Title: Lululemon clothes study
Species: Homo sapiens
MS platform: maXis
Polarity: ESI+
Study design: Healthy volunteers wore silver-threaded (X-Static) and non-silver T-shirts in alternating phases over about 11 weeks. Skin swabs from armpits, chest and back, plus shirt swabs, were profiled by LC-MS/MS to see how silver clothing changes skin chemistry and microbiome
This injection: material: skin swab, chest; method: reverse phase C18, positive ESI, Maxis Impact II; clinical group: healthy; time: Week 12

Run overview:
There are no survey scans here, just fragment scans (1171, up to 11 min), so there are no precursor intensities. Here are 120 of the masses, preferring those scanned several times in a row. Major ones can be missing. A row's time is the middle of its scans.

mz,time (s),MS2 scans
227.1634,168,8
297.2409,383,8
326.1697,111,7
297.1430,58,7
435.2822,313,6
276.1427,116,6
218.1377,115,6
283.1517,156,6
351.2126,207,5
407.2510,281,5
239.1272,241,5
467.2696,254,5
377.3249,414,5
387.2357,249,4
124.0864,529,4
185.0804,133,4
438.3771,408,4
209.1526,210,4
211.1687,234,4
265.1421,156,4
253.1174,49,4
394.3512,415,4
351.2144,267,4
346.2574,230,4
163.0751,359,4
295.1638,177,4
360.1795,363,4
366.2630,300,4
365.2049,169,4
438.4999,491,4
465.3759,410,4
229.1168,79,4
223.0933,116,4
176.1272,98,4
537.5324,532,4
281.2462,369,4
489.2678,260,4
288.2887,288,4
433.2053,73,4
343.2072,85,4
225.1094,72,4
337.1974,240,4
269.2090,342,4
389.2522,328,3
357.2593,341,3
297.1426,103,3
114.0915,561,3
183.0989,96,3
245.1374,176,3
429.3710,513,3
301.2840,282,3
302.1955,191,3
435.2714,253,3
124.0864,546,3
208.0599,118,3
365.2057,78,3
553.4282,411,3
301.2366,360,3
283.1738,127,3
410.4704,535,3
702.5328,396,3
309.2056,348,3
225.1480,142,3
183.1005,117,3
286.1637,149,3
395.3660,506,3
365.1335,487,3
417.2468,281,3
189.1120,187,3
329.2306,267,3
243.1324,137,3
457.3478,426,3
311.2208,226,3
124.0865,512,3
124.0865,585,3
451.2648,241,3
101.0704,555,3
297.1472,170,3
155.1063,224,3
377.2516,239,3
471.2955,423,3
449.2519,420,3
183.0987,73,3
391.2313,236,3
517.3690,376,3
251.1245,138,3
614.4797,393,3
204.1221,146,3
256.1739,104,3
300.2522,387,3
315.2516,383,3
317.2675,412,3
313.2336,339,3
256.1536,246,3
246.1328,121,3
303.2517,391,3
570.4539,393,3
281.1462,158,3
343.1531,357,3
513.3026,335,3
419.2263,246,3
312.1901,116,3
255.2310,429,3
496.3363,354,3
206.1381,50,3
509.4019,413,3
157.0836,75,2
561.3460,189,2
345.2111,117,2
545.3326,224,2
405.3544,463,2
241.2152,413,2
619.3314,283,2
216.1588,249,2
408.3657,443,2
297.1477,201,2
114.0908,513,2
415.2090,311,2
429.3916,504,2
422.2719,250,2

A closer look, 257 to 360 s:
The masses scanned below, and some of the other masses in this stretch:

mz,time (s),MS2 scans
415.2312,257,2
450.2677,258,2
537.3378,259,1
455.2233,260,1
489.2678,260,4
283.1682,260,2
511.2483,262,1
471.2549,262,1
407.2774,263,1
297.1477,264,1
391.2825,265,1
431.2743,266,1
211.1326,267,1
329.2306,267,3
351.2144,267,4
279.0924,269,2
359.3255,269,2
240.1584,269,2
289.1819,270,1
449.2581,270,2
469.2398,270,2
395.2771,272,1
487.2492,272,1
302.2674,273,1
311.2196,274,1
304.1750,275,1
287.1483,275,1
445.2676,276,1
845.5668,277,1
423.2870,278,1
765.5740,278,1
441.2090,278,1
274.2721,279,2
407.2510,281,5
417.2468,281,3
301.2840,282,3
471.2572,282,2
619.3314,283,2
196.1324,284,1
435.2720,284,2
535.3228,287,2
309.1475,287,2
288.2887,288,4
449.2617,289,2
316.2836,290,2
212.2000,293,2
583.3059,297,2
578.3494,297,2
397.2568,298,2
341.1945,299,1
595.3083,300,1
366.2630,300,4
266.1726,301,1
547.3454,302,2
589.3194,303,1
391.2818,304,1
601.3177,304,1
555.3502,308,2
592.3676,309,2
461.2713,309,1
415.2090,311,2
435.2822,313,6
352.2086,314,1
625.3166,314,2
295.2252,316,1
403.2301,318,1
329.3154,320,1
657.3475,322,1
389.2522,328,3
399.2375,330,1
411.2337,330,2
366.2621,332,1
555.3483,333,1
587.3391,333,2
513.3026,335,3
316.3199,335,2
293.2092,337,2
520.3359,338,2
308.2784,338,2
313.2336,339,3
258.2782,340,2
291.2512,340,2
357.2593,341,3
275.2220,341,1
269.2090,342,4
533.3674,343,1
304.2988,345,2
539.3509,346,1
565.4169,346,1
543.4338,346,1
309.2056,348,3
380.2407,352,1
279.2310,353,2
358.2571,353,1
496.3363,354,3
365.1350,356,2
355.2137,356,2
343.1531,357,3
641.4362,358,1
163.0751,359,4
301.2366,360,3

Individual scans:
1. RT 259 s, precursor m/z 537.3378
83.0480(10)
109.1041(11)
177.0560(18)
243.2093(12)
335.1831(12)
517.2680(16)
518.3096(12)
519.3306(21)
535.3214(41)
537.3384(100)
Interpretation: Precursor loses H2O to 519.3306. Formula: undetermined. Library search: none.

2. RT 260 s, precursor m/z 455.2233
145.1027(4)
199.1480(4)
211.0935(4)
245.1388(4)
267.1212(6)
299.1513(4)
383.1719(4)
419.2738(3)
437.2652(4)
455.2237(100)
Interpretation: Ion formula probably C21H36NaO9+. This ion alone may not settle the call.

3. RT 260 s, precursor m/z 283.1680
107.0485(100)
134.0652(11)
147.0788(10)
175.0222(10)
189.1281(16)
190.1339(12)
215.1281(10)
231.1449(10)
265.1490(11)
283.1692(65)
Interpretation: Ion C19H23O2+, likely [M+H]+ of C19H22O2; structure open. A better scan would help confirm this.
Peak assignments:
  m/z 107.0485 C7H7O+
  m/z 147.0788 C10H11O+
  m/z 189.1281 C13H17O+ (loss of C6H6O)
  m/z 283.1692 precursor

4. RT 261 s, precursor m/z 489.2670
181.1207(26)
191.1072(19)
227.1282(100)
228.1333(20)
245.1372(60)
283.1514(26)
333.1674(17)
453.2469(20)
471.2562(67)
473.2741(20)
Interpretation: Possibly a dimer of the ion at 245.1372. Precursor loses H2O to 471.2562, 2 H2O to 453.2469. Formula: undetermined. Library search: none.

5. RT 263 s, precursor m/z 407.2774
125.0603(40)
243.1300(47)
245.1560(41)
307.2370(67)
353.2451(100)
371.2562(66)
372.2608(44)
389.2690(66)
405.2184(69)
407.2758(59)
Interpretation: Ion formula probably C24H39O5+. Much of the strong signal is not assigned to this ion.

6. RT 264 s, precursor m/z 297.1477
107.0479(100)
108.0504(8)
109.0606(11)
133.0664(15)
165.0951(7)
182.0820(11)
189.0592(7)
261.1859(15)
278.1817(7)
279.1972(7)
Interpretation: Ion C19H21O3+, likely [M+H]+ of C19H20O3; structure open.
Candidates for C19H20O3 [M+H]+, with the chance of each:
  Platyphyllenone, O=C(C=CCCc1ccc(O)cc1)CCc1ccc(O)cc1 (0.19)
  not listed (0.81)
Peak assignments:
  m/z 107.0479 C7H7O+
  m/z 133.0664 C9H9O+

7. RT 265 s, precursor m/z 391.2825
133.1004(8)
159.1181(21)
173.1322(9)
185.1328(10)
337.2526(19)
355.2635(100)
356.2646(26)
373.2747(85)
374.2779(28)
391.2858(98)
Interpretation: Ion formula C24H39O4+; adduct and structure open. Class: Steroids and steroid derivatives.
Peak assignments:
  m/z 133.1004 C10H13+
  m/z 159.1181 C12H15+
  m/z 173.1322 C13H17+
  m/z 185.1328 C14H17+
  m/z 337.2526 C24H33O+ (loss of 3 H2O)
  m/z 355.2635 C24H35O2+ (loss of 2 H2O)
  m/z 373.2747 C24H37O3+ (loss of H2O)
  m/z 391.2858 precursor

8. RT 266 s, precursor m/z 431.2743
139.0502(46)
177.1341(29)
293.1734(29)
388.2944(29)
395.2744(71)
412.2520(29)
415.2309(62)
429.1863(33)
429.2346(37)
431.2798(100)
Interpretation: Ion formula C24H40NaO5+; adduct and structure open. This ion alone may not settle the call.

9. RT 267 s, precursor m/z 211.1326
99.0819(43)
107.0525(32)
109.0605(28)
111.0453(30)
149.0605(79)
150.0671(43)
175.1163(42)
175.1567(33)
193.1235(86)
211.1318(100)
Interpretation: Ion formula C12H19O3+; adduct and structure open.

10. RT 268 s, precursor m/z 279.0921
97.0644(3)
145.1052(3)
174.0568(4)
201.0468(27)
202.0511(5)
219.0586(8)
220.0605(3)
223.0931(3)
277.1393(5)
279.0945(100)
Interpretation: [M+H]+ of C18H15OP; best candidate, uncertain: Triphenylphosphine oxide, O=P(c1ccccc1)(c1ccccc1)c1ccccc1.

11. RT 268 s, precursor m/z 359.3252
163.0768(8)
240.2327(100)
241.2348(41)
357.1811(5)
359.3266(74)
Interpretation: Tentatively CCCCCCCCCCCC(=O)NCCC[N+](C)(C)CC(O)CO or a related isomer (C20H43N2O3, [M]+). Class: Fatty Acyls. A better scan would help confirm this.
Peak assignments:
  m/z 240.2327 C15H30NO+
  m/z 359.3266 precursor

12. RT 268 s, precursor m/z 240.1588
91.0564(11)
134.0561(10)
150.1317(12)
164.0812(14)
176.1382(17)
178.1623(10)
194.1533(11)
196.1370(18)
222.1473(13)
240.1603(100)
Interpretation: Ion formula probably C13H22NO3+.

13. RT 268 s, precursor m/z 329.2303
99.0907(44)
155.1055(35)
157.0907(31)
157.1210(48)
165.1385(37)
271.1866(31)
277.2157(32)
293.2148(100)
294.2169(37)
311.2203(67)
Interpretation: Ion formula probably C18H33O5+. A better scan would help confirm this. Much of the strong signal is not assigned to this ion.

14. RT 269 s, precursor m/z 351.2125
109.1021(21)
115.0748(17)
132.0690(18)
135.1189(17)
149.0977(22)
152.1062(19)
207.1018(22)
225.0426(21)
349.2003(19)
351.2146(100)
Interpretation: Ion formula probably C20H31O5+. A better scan would help confirm this.

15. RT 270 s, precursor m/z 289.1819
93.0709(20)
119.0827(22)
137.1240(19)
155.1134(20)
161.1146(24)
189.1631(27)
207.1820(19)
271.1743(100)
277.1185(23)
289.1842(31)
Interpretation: Ion formula probably C18H25O3+. A better scan would help confirm this. Much of the strong signal is not assigned to this ion.

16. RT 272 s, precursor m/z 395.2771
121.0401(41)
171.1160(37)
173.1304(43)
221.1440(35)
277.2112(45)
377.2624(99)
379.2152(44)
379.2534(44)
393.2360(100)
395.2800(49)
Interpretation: Ion formula probably C23H39O5+. A better scan would help confirm this. Much of the strong signal is not assigned to this ion.

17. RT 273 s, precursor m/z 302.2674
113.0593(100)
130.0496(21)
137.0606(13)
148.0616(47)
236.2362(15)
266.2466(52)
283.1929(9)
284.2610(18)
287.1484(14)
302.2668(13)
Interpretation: Ion formula probably C17H36NO3+. A better scan would help confirm this.
Peak assignments:
  m/z 113.0593 C6H9O2+
  m/z 236.2362 C16H30N+
  m/z 266.2466 C17H32NO+ (loss of 2 H2O)
  m/z 284.2610 C17H34NO2+ (loss of H2O)
  m/z 302.2668 precursor

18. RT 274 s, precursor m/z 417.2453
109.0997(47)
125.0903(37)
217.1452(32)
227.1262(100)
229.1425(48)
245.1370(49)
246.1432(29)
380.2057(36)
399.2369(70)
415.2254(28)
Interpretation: Ion formula probably C21H37O8+. A better scan would help confirm this. Much of the strong signal is not assigned to this ion.

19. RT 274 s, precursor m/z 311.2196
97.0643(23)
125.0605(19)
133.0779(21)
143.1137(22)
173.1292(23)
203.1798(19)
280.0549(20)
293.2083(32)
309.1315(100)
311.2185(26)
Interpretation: Ion formula probably C18H31O4+. A better scan would help confirm this. Much of the strong signal is not assigned to this ion.

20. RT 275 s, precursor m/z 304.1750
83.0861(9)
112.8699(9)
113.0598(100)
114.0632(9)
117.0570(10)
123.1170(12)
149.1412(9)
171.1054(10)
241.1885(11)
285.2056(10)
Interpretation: Ion formula probably C14H26NO6+. A better scan would help confirm this.
Peak assignments:
  m/z 83.0861 C6H11+
  m/z 113.0598 C6H9O2+
  m/z 123.1170 C9H15+

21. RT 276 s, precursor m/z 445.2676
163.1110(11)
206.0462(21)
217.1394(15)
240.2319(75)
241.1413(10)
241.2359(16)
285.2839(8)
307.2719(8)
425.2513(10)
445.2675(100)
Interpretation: Likely CCCCCCCCCCCC(=O)NCCC[N+](C)(C)CC(O)CS(=O)(=O)[O-] or a close isomer (C20H42N2O5S, [M+Na]+). Class: Fatty Acyls. This ion alone may not settle the call.
Peak assignments:
  m/z 217.1394 C10H21N2OS+
  m/z 240.2319 C15H30NO+
  m/z 445.2675 precursor

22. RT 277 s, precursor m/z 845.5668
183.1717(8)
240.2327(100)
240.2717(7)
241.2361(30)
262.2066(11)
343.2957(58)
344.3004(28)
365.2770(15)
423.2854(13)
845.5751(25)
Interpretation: Appears at about the same time as scan 21, and the two masses fit one molecule, C20H42N2O5S, as [M+Na]+ there and [2M+H]+ here. Tentatively CCCCCCCCCCCC(=O)NCCC[N+](C)(C)CC(O)CS(=O)(=O)[O-] or a related isomer (C20H42N2O5S, [2M+H]+). This ion alone may not settle the call.
Peak assignments:
  m/z 240.2327 C15H30NO+
  m/z 845.5751 precursor

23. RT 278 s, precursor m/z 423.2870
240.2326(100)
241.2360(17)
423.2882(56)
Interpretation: Comes out with scan 21, and together they fit one molecule, C20H42N2O5S, as [M+Na]+ there and [M+H]+ here. Likely CCCCCCCCCCCC(=O)NCCC[N+](C)(C)CC(O)CS(=O)(=O)[O-] or a close isomer (C20H42N2O5S, [M+H]+). Class: Fatty Acyls.
Peak assignments:
  m/z 240.2326 C15H30NO+
  m/z 423.2882 precursor

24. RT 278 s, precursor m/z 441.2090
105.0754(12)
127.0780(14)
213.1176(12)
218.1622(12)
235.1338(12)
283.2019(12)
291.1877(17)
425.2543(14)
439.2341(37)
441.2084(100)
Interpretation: Ion formula probably C20H34NaO9+. The call may need more than this one scan.

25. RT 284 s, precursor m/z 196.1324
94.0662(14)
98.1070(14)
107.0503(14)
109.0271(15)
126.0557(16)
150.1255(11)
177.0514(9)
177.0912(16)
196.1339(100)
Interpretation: Ion formula C11H18NO2+; adduct and structure open.
Peak assignments:
  m/z 94.0662 C6H8N+
  m/z 107.0503 C7H7O+ (loss of C4H11NO)
  m/z 109.0271 C6H5O2+ (loss of C5H13N)
  m/z 126.0557 C6H8NO2+ (loss of C5H10)
  m/z 196.1339 precursor

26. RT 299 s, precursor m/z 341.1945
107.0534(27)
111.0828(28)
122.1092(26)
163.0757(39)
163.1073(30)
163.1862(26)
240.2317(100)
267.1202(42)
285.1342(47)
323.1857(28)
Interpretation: Precursor loses H2O to 323.1857, C4H8 to 285.1342. Formula: undetermined. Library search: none.

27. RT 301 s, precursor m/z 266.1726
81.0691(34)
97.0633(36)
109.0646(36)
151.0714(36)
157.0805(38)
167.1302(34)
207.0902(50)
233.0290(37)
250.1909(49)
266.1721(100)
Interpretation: Ion formula probably C13H25NNaO3+. This ion alone may not settle the call.

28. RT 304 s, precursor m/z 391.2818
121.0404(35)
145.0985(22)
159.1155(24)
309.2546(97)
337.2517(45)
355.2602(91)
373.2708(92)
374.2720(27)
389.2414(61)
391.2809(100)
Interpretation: Ion formula C24H39O4+; adduct and structure open.

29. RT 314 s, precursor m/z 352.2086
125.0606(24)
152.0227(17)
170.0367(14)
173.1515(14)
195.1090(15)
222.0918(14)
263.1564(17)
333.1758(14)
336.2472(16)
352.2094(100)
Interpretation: Ion formula C17H31NNaO5+; adduct and structure open. This ion alone may not settle the call.

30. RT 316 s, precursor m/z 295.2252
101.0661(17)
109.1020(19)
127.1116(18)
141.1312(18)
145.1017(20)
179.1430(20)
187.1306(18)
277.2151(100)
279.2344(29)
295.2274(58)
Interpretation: Ion formula C18H31O3+; adduct and structure open.
Peak assignments:
  m/z 109.1020 C8H13+
  m/z 127.1116 C8H15O+
  m/z 145.1017 C11H13+
  m/z 179.1430 C12H19O+
  m/z 277.2151 C18H29O2+ (loss of H2O)
  m/z 295.2274 precursor

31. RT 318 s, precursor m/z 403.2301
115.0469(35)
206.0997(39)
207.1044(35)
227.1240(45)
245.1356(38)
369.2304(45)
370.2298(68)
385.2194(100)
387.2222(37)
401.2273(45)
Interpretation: Precursor loses H2O to 385.2194. Formula: undetermined. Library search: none.

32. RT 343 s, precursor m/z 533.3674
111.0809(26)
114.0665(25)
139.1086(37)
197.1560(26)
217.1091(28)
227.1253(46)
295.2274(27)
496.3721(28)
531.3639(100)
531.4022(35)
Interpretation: Formula: undetermined. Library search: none.

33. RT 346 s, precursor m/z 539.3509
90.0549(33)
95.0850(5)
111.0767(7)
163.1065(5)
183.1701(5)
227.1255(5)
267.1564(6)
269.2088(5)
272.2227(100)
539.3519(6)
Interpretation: By mass alone: 90.0549 C3H8NO2+. Candidate ion formulas, none certain: C29H51N2O5S+, score 0.19. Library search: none.

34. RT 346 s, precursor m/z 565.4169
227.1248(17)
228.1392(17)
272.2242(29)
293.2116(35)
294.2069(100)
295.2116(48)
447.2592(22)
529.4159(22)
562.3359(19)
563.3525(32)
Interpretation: Likely 2-(dodecanoylamino)propanoic acid, CCCCCCCCCCCC(=O)NC(C)C(=O)O or a close isomer (C15H29NO3, [2M+Na]+). Class: Carboxylic acids and derivatives. This ion alone may not settle the call.
Peak assignments:
  m/z 228.1392 C15H18NO+
  m/z 272.2242 C15H30NO3+

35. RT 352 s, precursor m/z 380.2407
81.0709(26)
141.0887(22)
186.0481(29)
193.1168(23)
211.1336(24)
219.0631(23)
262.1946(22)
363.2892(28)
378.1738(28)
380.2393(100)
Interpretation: Ion formula C19H35NNaO5+; adduct and structure open. This ion alone may not settle the call.

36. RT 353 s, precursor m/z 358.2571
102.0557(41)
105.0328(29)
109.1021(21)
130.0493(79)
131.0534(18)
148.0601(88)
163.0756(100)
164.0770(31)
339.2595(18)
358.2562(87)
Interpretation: Tentatively 2-(tetradecanoylamino)pentanedioic acid, CCCCCCCCCCCCCC(=O)NC(CCC(=O)O)C(=O)O or a related isomer (C19H35NO5, [M+H]+).
Peak assignments:
  m/z 102.0557 C4H8NO2+
  m/z 105.0328 C7H5O+
  m/z 109.1021 C8H13+
  m/z 130.0493 C5H8NO3+
  m/z 148.0601 C5H10NO4+
  m/z 163.0756 C10H11O2+
  m/z 358.2562 precursor

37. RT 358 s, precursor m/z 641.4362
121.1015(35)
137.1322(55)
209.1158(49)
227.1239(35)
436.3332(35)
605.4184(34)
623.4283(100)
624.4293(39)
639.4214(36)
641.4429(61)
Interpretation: Precursor loses H2O to 623.4283, 2 H2O to 605.4184. Candidate ion formulas, none certain: C34H61N2O9+, score 0.21. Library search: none.

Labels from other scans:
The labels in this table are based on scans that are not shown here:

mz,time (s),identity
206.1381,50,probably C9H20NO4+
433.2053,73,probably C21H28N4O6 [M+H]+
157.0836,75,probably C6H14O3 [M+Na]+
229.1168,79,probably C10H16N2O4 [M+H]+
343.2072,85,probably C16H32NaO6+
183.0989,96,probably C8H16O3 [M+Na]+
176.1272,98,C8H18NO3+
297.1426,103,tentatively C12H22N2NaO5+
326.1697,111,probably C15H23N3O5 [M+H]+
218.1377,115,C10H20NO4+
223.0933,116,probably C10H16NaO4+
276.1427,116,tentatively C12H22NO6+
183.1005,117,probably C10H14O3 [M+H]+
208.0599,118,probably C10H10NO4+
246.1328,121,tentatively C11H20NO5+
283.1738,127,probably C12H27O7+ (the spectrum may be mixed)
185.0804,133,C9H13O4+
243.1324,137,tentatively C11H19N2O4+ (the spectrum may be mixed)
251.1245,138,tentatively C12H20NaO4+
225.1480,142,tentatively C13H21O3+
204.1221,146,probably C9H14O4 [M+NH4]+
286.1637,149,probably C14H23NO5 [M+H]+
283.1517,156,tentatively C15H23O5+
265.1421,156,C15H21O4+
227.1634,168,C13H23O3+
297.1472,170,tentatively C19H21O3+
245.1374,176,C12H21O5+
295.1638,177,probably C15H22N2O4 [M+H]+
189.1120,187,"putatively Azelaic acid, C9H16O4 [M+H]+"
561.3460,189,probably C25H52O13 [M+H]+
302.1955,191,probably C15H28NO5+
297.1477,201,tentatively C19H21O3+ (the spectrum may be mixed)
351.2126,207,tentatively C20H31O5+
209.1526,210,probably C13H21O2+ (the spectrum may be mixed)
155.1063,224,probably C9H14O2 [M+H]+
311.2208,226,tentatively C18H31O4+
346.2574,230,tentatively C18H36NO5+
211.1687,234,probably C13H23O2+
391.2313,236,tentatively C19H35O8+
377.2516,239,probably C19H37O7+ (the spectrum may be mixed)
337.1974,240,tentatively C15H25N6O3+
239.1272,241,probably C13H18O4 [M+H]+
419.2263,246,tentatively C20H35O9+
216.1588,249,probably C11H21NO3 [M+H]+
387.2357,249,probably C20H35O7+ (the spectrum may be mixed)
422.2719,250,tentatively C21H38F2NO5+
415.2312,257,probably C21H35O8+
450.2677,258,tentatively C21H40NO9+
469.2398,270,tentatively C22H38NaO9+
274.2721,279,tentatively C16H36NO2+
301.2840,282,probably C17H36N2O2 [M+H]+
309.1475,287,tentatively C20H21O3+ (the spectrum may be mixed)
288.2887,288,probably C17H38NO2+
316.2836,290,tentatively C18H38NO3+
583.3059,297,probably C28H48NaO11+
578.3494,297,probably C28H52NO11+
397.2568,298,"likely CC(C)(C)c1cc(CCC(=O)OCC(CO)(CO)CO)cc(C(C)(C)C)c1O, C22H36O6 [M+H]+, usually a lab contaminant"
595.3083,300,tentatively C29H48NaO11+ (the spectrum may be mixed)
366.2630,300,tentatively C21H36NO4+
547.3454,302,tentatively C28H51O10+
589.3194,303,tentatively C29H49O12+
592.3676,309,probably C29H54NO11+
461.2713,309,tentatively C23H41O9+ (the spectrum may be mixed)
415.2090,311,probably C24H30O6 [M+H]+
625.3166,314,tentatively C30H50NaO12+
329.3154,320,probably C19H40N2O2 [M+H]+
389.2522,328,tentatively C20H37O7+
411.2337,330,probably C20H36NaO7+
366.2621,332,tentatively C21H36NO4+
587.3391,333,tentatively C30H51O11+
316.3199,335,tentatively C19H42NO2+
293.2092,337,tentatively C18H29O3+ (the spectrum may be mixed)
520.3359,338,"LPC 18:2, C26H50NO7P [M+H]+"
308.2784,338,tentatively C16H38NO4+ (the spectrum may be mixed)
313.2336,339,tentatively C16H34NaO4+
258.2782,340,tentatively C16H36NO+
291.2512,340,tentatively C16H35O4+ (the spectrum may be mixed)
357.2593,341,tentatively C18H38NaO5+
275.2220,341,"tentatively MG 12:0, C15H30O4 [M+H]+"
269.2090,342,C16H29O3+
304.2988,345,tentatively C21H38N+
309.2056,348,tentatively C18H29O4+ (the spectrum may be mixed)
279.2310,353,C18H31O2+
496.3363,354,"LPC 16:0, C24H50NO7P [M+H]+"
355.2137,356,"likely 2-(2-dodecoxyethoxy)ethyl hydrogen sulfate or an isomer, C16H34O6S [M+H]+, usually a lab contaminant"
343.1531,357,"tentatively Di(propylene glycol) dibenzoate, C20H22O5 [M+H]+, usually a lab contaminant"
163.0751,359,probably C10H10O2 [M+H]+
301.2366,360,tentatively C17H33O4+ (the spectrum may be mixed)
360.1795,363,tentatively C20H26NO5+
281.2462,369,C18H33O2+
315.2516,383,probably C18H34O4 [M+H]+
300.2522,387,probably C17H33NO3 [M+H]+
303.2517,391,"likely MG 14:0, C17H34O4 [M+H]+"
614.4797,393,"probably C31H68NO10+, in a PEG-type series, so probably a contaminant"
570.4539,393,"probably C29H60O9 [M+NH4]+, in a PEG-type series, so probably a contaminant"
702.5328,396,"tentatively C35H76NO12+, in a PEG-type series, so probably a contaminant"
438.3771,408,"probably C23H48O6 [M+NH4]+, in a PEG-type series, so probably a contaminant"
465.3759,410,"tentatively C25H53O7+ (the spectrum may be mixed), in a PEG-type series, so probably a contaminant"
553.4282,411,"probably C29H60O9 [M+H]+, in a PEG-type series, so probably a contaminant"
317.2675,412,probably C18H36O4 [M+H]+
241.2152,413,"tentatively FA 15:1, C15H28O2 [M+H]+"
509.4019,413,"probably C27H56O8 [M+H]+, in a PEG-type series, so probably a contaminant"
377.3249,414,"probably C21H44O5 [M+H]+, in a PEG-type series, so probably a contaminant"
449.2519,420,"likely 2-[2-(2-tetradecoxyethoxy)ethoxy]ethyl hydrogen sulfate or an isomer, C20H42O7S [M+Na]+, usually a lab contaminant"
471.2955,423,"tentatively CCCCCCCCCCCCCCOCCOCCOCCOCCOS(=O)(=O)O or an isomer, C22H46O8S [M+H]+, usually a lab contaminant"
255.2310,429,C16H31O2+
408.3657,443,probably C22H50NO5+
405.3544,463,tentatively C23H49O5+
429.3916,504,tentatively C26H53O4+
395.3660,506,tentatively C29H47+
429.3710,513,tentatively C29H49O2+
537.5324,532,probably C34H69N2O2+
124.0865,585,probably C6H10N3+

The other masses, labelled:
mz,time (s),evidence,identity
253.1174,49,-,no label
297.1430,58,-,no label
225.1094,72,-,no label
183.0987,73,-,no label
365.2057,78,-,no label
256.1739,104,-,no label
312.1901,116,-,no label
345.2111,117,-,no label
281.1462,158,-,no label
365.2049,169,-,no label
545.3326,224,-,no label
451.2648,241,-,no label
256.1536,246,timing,probably [M+NH4]+ of the molecule that gives 239.1272 (C13H18O4)
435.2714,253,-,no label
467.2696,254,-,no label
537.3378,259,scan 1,no label
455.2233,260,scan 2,tentatively C21H36NaO9+
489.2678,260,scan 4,no label
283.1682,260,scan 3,probably C19H22O2 [M+H]+
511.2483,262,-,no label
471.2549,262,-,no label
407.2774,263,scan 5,tentatively C24H39O5+ (the spectrum may be mixed)
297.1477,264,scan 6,probably C19H20O3 [M+H]+
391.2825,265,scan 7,C24H39O4+
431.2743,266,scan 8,probably C24H40NaO5+
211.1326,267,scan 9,probably C12H19O3+
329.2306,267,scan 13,tentatively C18H33O5+ (the spectrum may be mixed)
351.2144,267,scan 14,tentatively C20H31O5+
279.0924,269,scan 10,"tentatively Triphenylphosphine oxide, C18H15OP [M+H]+, usually a lab contaminant"
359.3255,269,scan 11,"tentatively CCCCCCCCCCCC(=O)NCCC[N+](C)(C)CC(O)CO or an isomer, C20H43N2O3 [M]+, usually a lab contaminant"
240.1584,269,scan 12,tentatively C13H22NO3+
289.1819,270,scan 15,tentatively C18H25O3+ (the spectrum may be mixed)
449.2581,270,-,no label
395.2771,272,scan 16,tentatively C23H39O5+ (the spectrum may be mixed)
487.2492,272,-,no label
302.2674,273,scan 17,tentatively C17H36NO3+
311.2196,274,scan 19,tentatively C18H31O4+ (the spectrum may be mixed)
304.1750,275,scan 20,tentatively C14H26NO6+
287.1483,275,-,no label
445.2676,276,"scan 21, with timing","probably [M+Na]+ of the molecule that gives 423.2870 (C20H42N2O5S), usually a lab contaminant"
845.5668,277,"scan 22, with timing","probably [2M+H]+ of the molecule that gives 423.2870 (C20H42N2O5S), usually a lab contaminant"
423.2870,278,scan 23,"likely CCCCCCCCCCCC(=O)NCCC[N+](C)(C)CC(O)CS(=O)(=O)[O-] or an isomer, C20H42N2O5S [M+H]+, usually a lab contaminant"
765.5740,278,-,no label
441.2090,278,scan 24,tentatively C20H34NaO9+
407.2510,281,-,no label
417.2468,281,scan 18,tentatively C21H37O8+ (the spectrum may be mixed)
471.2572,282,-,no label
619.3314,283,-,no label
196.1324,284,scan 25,C11H18NO2+
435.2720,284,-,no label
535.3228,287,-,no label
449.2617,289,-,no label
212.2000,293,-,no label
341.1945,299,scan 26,no label
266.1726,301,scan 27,tentatively C13H25NNaO3+
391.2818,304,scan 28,probably C24H39O4+
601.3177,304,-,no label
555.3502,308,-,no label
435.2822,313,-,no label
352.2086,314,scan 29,probably C17H31NNaO5+
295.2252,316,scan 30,C18H31O3+
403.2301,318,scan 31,no label
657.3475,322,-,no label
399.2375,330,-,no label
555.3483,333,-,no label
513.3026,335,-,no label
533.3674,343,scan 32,no label
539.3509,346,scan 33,no label
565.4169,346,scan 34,"likely 2-(dodecanoylamino)propanoic acid or an isomer, C15H29NO3 [2M+Na]+"
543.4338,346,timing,probably [2M+H]+ of the molecule that gives 565.4169 (likely 2-(dodecanoylamino)propanoic acid or an isomer)
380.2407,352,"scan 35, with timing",probably [M+Na]+ of the molecule that gives 358.2571 (tentatively 2-(tetradecanoylamino)pentanedioic acid or an isomer)
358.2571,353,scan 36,"tentatively 2-(tetradecanoylamino)pentanedioic acid or an isomer, C19H35NO5 [M+H]+"
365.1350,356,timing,"probably [M+Na]+ of the molecule that gives 343.1531 (tentatively Di(propylene glycol) dibenzoate), usually a lab contaminant"
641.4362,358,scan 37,no label
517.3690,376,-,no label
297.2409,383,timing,probably [M+H-H2O]+ of the molecule that gives 315.2516 (C18H34O4)
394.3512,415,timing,"probably [M+NH4]+ of the molecule that gives 377.3249 (C21H44O5), in a PEG-type series, so probably a contaminant"
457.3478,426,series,"probably an ethoxylated polymer, in a series 44.026 Da apart in neutral mass"
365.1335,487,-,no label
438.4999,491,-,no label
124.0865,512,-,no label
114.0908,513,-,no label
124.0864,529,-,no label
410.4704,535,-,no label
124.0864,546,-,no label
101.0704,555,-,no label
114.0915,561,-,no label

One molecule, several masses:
- At 241 s, 2 masses probably come from one molecule, C13H18O4: 239.1272 [M+H]+ and 256.1536 [M+NH4]+.
- At 278 s, 3 masses probably come from one molecule, likely CCCCCCCCCCCC(=O)NCCC[N+](C)(C)CC(O)CS(=O)(=O)[O-] or an isomer (C20H42N2O5S), usually a lab contaminant: 423.2870 [M+H]+, 445.2676 [M+Na]+ and 845.5668 [2M+H]+.
- At 346 s, 2 masses probably come from one molecule, likely 2-(dodecanoylamino)propanoic acid or an isomer (C15H29NO3): 565.4169 [2M+Na]+ and 543.4338 [2M+H]+.
- At 353 s, 2 masses probably come from one molecule, tentatively 2-(tetradecanoylamino)pentanedioic acid or an isomer (C19H35NO5): 358.2571 [M+H]+ and 380.2407 [M+Na]+.
- At 357 s, 2 masses probably come from one molecule, tentatively Di(propylene glycol) dibenzoate (C20H22O5), usually a lab contaminant: 343.1531 [M+H]+ and 365.1350 [M+Na]+.
- At 383 s, 2 masses probably come from one molecule, C18H34O4: 315.2516 [M+H]+ and 297.2409 [M+H-H2O]+.
- At 414 s, 2 masses probably come from one molecule, C21H44O5, in a PEG-type series, so probably a contaminant: 377.3249 [M+H]+ and 394.3512 [M+NH4]+.